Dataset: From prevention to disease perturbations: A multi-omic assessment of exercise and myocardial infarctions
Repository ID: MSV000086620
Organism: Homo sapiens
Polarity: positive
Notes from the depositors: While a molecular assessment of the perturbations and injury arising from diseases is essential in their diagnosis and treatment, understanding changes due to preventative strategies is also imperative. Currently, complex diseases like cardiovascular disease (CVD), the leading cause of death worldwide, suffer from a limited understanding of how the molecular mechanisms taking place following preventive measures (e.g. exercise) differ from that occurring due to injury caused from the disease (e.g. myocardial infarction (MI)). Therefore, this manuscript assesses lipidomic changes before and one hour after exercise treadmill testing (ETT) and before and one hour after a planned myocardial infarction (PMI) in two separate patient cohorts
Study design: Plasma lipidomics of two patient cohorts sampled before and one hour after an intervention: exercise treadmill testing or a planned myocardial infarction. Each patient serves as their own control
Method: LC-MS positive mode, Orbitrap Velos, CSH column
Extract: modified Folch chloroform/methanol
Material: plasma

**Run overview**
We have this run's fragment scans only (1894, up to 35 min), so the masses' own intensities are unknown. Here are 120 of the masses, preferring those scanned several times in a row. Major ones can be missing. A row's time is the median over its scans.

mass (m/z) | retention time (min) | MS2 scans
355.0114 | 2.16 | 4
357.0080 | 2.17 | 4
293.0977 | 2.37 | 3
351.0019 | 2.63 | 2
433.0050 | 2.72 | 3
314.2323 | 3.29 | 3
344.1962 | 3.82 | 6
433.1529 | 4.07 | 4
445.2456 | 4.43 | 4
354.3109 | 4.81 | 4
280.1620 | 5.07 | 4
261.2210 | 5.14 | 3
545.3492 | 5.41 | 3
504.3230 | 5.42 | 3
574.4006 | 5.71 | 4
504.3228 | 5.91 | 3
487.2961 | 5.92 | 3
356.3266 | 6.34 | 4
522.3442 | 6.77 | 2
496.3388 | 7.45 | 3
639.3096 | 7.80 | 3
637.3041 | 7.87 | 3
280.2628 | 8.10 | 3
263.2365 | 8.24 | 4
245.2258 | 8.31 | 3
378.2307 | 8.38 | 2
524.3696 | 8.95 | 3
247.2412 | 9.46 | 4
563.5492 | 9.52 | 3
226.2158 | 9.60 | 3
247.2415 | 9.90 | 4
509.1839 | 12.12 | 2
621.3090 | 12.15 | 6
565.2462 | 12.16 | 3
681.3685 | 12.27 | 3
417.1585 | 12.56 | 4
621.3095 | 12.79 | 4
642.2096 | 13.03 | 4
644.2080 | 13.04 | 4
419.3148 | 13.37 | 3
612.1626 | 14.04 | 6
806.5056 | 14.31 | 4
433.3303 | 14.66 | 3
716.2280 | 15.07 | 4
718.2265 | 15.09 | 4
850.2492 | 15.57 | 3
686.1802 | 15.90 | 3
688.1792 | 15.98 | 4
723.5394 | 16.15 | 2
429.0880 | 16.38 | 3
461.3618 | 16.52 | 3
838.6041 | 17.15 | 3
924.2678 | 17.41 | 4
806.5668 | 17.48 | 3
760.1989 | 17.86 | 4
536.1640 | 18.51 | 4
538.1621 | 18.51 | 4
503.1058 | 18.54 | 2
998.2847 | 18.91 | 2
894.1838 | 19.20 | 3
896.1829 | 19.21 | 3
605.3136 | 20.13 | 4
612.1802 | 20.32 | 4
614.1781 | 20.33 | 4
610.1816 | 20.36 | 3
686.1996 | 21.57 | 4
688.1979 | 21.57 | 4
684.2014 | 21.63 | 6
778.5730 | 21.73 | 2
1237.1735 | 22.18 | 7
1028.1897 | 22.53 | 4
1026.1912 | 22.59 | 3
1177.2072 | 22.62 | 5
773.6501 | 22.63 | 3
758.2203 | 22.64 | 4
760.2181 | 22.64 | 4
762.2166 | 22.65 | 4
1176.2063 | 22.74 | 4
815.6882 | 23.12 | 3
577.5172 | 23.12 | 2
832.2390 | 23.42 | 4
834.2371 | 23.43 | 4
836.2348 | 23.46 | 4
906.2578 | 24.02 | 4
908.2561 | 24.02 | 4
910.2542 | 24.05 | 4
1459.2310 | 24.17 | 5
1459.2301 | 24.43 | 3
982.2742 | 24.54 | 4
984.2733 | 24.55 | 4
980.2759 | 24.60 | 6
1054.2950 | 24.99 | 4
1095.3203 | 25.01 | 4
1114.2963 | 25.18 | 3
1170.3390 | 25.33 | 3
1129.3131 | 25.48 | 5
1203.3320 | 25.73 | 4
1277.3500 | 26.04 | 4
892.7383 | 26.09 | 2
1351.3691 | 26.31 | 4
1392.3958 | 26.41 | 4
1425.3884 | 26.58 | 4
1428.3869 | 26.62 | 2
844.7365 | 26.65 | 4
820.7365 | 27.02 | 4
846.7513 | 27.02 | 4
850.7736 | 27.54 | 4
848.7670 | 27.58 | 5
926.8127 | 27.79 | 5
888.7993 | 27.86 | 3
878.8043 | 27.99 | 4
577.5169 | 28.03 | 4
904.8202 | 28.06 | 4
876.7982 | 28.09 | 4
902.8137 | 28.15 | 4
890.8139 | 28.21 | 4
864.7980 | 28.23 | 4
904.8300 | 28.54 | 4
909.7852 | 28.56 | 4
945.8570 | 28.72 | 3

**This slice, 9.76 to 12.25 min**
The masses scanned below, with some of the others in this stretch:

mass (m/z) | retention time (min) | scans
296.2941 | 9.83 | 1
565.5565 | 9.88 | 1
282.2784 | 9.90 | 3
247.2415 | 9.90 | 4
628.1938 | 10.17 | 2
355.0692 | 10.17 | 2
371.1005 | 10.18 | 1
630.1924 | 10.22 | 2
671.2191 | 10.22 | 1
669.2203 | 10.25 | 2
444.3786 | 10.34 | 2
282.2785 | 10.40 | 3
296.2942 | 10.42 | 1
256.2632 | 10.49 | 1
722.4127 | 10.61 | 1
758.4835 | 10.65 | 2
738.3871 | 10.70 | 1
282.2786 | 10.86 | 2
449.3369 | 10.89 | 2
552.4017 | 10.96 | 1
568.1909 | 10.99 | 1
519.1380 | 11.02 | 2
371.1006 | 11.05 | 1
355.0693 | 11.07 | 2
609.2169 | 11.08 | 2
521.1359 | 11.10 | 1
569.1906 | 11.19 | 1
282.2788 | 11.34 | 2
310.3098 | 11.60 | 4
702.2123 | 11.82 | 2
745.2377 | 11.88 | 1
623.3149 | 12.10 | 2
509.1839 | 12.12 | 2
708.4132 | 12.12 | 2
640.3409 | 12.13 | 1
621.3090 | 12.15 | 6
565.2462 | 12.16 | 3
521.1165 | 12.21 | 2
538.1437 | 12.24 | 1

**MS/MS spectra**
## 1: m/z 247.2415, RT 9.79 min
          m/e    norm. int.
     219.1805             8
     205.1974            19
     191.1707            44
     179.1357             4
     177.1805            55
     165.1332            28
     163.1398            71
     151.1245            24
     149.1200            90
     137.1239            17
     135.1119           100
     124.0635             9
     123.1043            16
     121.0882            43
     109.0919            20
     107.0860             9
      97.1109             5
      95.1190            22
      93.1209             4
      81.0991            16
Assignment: Composition C18H31+; not identified further. This scan alone may not settle the call. Some main peaks are unassigned, so the spectrum may be mixed.

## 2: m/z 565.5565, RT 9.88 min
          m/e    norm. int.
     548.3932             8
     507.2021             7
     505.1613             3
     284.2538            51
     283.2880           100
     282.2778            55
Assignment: Ion formula probably C36H71N2O2+. What was isolated is the M+2 isotope of that ion.

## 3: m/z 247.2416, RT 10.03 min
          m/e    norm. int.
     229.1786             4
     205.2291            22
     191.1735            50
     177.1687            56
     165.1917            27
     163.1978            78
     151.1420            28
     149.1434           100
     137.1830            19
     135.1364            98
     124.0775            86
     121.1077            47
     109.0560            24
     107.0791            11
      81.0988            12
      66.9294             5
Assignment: Ion formula probably C18H31+. This scan alone may not settle the call. Some main peaks are unassigned, so the spectrum may be mixed.

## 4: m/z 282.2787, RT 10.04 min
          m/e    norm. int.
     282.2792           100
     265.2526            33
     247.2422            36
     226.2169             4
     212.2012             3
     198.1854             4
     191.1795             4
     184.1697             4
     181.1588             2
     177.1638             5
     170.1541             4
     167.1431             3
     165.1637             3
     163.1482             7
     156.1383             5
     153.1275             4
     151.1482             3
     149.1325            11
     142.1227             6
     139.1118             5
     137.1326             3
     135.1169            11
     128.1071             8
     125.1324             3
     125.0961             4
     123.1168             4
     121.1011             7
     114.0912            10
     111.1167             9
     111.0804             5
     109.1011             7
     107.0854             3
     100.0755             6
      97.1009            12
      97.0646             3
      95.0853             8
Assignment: Tentatively the lipid FA 18:1 amide (C18H35NO, [M+H]+).
Peak assignments: 282.2792 C18H36NO+ precursor; 265.2526 C18H33O+; 247.2422 C18H31+; 226.2169 C14H28NO+; 212.2012 C13H26NO+; 198.1854 C12H24NO+; 184.1697 C11H22NO+; 181.1588 C12H21O+; 170.1541 C10H20NO+; 167.1431 C11H19O+; 165.1637 C12H21+; 156.1383 C9H18NO+; 153.1275 C10H17O+; 151.1482 C11H19+; 149.1325 C11H17+; 142.1227 C8H16NO+; 139.1118 C9H15O+; 137.1326 C10H17+; 135.1169 C10H15+; 128.1071 C7H14NO+; 125.1324 C9H17+; 125.0961 C8H13O+; 123.1168 C9H15+; 121.1011 C9H13+; 114.0912 C6H12NO+; 111.1167 C8H15+; 111.0804 C7H11O+; 109.1011 C8H13+; 107.0854 C8H11+; 100.0755 C5H10NO+; 97.1009 C7H13+; 97.0646 C6H9O+; 95.0853 C7H11+

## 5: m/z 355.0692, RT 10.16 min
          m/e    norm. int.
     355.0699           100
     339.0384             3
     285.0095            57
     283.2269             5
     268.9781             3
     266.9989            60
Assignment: Likely siloxane background ion.

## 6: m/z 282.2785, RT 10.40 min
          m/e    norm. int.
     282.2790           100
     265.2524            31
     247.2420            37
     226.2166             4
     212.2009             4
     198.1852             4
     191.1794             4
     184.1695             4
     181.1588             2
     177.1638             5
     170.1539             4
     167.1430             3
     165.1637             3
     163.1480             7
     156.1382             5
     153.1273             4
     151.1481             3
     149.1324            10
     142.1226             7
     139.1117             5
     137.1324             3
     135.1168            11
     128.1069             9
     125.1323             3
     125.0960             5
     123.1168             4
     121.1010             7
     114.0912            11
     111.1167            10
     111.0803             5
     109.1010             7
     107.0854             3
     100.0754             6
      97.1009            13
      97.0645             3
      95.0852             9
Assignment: [M+H]+ of FA 18:1 amide, C18H35NO; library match, given at the level the spectrum supports.
Peak assignments: 282.2790 C18H36NO+ precursor; 265.2524 C18H33O+; 247.2420 C18H31+; 226.2166 C14H28NO+; 212.2009 C13H26NO+; 198.1852 C12H24NO+; 184.1695 C11H22NO+; 181.1588 C12H21O+; 170.1539 C10H20NO+; 167.1430 C11H19O+; 165.1637 C12H21+; 156.1382 C9H18NO+; 153.1273 C10H17O+; 151.1481 C11H19+; 149.1324 C11H17+; 142.1226 C8H16NO+; 139.1117 C9H15O+; 137.1324 C10H17+; 135.1168 C10H15+; 128.1069 C7H14NO+; 125.1323 C9H17+; 125.0960 C8H13O+; 123.1168 C9H15+; 121.1010 C9H13+; 114.0912 C6H12NO+; 111.1167 C8H15+; 111.0803 C7H11O+; 109.1010 C8H13+; 107.0854 C8H11+; 100.0754 C5H10NO+; 97.1009 C7H13+; 97.0645 C6H9O+; 95.0852 C7H11+

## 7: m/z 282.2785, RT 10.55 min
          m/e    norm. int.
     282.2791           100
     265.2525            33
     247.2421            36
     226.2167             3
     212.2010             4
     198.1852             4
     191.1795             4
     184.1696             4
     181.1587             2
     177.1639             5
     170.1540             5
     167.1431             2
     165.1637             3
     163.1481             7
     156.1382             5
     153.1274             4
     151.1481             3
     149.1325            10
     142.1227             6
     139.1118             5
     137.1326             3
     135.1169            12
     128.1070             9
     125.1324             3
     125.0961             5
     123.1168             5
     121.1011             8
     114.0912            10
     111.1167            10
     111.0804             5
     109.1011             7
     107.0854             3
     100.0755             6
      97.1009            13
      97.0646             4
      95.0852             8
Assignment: FA 18:1 amide, C18H35NO, [M+H]+ (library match).
Peak assignments: 282.2791 C18H36NO+ precursor; 265.2525 C18H33O+; 247.2421 C18H31+; 226.2167 C14H28NO+; 212.2010 C13H26NO+; 198.1852 C12H24NO+; 184.1696 C11H22NO+; 181.1587 C12H21O+; 170.1540 C10H20NO+; 167.1431 C11H19O+; 165.1637 C12H21+; 156.1382 C9H18NO+; 153.1274 C10H17O+; 151.1481 C11H19+; 149.1325 C11H17+; 142.1227 C8H16NO+; 139.1118 C9H15O+; 137.1326 C10H17+; 135.1169 C10H15+; 128.1070 C7H14NO+; 125.1324 C9H17+; 125.0961 C8H13O+; 123.1168 C9H15+; 121.1011 C9H13+; 114.0912 C6H12NO+; 111.1167 C8H15+; 111.0804 C7H11O+; 109.1011 C8H13+; 107.0854 C8H11+; 100.0755 C5H10NO+; 97.1009 C7H13+; 97.0646 C6H9O+; 95.0852 C7H11+

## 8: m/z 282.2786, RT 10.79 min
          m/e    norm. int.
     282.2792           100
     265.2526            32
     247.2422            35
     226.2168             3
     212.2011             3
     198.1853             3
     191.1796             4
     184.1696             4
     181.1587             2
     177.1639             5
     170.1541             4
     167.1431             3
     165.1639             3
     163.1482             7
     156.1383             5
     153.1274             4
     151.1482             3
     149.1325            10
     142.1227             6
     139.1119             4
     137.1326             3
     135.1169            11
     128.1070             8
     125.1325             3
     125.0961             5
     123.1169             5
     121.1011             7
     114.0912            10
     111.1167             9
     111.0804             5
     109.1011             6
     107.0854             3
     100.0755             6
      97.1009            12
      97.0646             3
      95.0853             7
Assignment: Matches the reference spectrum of FA 18:1 amide: C18H35NO, ion [M+H]+.
Peak assignments: 282.2792 C18H36NO+ precursor; 265.2526 C18H33O+; 247.2422 C18H31+; 226.2168 C14H28NO+; 212.2011 C13H26NO+; 198.1853 C12H24NO+; 184.1696 C11H22NO+; 181.1587 C12H21O+; 170.1541 C10H20NO+; 167.1431 C11H19O+; 165.1639 C12H21+; 156.1383 C9H18NO+; 153.1274 C10H17O+; 151.1482 C11H19+; 149.1325 C11H17+; 142.1227 C8H16NO+; 139.1119 C9H15O+; 137.1326 C10H17+; 135.1169 C10H15+; 128.1070 C7H14NO+; 125.1325 C9H17+; 125.0961 C8H13O+; 123.1169 C9H15+; 121.1011 C9H13+; 114.0912 C6H12NO+; 111.1167 C8H15+; 111.0804 C7H11O+; 109.1011 C8H13+; 107.0854 C8H11+; 100.0755 C5H10NO+; 97.1009 C7H13+; 97.0646 C6H9O+; 95.0853 C7H11+

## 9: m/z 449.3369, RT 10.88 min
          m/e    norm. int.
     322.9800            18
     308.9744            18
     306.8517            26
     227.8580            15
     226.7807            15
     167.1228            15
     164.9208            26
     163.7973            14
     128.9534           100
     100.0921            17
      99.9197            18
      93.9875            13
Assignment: Ion formula probably C26H45N2O4+. This scan alone may not settle the call.

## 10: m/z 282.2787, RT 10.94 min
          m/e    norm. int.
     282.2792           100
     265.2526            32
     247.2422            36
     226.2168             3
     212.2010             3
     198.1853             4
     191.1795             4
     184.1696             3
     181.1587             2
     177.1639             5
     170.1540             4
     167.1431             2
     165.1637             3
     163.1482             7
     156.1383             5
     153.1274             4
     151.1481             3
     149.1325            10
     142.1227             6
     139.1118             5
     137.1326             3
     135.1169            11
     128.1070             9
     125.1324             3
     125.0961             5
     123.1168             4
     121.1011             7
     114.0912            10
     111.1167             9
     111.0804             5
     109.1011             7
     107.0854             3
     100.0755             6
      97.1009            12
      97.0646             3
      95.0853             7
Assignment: Tentatively the lipid FA 18:1 amide (C18H35NO, [M+H]+).
Peak assignments: 282.2792 C18H36NO+ precursor; 265.2526 C18H33O+; 247.2422 C18H31+; 226.2168 C14H28NO+; 212.2010 C13H26NO+; 198.1853 C12H24NO+; 184.1696 C11H22NO+; 181.1587 C12H21O+; 170.1540 C10H20NO+; 167.1431 C11H19O+; 165.1637 C12H21+; 156.1383 C9H18NO+; 153.1274 C10H17O+; 151.1481 C11H19+; 149.1325 C11H17+; 142.1227 C8H16NO+; 139.1118 C9H15O+; 137.1326 C10H17+; 135.1169 C10H15+; 128.1070 C7H14NO+; 125.1324 C9H17+; 125.0961 C8H13O+; 123.1168 C9H15+; 121.1011 C9H13+; 114.0912 C6H12NO+; 111.1167 C8H15+; 111.0804 C7H11O+; 109.1011 C8H13+; 107.0854 C8H11+; 100.0755 C5H10NO+; 97.1009 C7H13+; 97.0646 C6H9O+; 95.0853 C7H11+

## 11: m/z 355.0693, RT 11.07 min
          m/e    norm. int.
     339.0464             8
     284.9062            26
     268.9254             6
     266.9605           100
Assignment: Likely inorganic or metal-containing ion.

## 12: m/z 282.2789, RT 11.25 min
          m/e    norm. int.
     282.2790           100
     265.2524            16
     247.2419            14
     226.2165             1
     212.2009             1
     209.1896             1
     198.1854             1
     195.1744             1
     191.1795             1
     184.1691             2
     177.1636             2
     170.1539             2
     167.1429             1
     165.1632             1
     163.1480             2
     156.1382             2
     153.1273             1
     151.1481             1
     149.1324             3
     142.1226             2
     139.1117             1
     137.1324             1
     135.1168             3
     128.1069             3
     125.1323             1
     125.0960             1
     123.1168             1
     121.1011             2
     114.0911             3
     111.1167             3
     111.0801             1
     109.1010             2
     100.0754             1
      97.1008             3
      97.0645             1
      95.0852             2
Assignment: Tentatively the lipid FA 18:1 amide (C18H35NO, [M+H]+).
Peak assignments: 282.2790 C18H36NO+ precursor; 265.2524 C18H33O+; 247.2419 C18H31+; 226.2165 C14H28NO+; 212.2009 C13H26NO+; 209.1896 C14H25O+; 198.1854 C12H24NO+; 195.1744 C13H23O+; 184.1691 C11H22NO+; 170.1539 C10H20NO+; 167.1429 C11H19O+; 165.1632 C12H21+; 156.1382 C9H18NO+; 153.1273 C10H17O+; 151.1481 C11H19+; 149.1324 C11H17+; 142.1226 C8H16NO+; 139.1117 C9H15O+; 137.1324 C10H17+; 135.1168 C10H15+; 128.1069 C7H14NO+; 125.1323 C9H17+; 125.0960 C8H13O+; 123.1168 C9H15+; 121.1011 C9H13+; 114.0911 C6H12NO+; 111.1167 C8H15+; 111.0801 C7H11O+; 109.1010 C8H13+; 100.0754 C5H10NO+; 97.1008 C7H13+; 97.0645 C6H9O+; 95.0852 C7H11+

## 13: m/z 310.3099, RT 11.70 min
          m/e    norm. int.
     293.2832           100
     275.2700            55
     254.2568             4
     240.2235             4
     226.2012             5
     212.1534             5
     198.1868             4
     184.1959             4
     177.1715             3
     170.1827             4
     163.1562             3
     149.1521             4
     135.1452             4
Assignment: Composition C20H40NO+; not identified further.
Peak assignments: 293.2832 C20H37O+

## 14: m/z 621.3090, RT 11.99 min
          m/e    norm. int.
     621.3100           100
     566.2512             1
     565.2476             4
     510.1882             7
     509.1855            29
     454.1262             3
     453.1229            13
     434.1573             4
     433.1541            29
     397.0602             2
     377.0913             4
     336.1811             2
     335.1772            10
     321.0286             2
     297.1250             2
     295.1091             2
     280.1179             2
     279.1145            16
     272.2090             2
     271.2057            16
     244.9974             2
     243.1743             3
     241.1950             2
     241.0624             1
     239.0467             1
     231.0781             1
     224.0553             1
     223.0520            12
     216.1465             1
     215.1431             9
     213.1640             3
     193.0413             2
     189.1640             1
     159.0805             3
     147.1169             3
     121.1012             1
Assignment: Likely formula C33H50O7P2 ([M+H]+, ion C33H51O7P2+).
Peak assignments: 621.3100 C33H51O7P2+ precursor; 565.2476 C29H43O7P2+; 509.1855 C25H35O7P2+; 453.1229 C21H27O7P2+; 433.1541 C19H31O7P2+; 397.0602 C17H19O7P2+; 377.0913 C15H23O7P2+; 335.1772 C19H28O3P+; 321.0286 C11H15O7P2+; 297.1250 C15H22O4P+; 295.1091 C15H20O4P+; 279.1145 C15H20O3P+; 271.2057 C19H27O+; 244.9974 C5H11O7P2+; 243.1743 C17H23O+; 241.1950 C18H25+; 241.0624 C11H14O4P+; 239.0467 C11H12O4P+; 223.0520 C11H12O3P+; 215.1431 C15H19O+; 213.1640 C16H21+; 189.1640 C14H21+; 159.0805 C11H11O+; 147.1169 C11H15+

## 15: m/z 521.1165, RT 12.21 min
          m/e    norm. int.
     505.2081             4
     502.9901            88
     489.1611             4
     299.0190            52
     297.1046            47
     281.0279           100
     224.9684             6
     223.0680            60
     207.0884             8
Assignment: Likely siloxane background ion. This scan alone may not settle the call.

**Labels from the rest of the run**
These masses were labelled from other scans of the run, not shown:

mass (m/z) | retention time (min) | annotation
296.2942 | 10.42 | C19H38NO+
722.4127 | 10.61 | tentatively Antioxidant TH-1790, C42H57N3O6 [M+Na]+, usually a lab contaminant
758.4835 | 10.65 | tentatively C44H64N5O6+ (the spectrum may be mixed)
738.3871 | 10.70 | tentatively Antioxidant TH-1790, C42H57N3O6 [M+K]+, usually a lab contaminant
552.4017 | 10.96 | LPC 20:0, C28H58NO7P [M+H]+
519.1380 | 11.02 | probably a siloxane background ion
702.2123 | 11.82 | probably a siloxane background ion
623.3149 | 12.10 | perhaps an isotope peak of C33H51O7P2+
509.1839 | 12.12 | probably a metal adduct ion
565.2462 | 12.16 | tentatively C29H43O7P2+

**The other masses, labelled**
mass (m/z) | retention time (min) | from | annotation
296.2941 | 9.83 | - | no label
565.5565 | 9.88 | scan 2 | perhaps an isotope peak of C36H71N2O2+
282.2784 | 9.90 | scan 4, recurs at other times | tentatively FA 18:1 amide, C18H35NO [M+H]+, usually a lab contaminant (perhaps background, or a peak's tail)
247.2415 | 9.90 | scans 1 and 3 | probably C18H31+ (the spectrum may be mixed)
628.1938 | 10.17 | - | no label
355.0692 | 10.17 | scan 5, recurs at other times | probably a siloxane background ion (perhaps background, or a peak's tail)
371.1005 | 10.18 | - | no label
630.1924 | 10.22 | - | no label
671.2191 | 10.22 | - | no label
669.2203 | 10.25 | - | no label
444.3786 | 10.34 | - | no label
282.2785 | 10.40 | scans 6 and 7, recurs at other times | putatively FA 18:1 amide, C18H35NO [M+H]+, usually a lab contaminant (perhaps background, or a peak's tail)
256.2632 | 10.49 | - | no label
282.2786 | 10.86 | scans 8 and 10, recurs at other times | putatively FA 18:1 amide, C18H35NO [M+H]+, usually a lab contaminant (perhaps background, or a peak's tail)
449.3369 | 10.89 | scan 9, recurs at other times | tentatively C26H45N2O4+ (perhaps background, or a peak's tail)
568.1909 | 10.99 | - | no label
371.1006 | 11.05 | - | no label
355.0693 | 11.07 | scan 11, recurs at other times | probably an inorganic or metal-containing ion (perhaps background, or a peak's tail)
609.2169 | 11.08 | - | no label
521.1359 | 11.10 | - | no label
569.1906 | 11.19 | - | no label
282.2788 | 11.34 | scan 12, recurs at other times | tentatively FA 18:1 amide, C18H35NO [M+H]+, usually a lab contaminant (perhaps background, or a peak's tail)
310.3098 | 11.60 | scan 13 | C20H40NO+
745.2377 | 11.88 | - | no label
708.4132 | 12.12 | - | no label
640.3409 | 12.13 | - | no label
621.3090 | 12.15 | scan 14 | probably C33H50O7P2 [M+H]+
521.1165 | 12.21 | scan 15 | probably a siloxane background ion
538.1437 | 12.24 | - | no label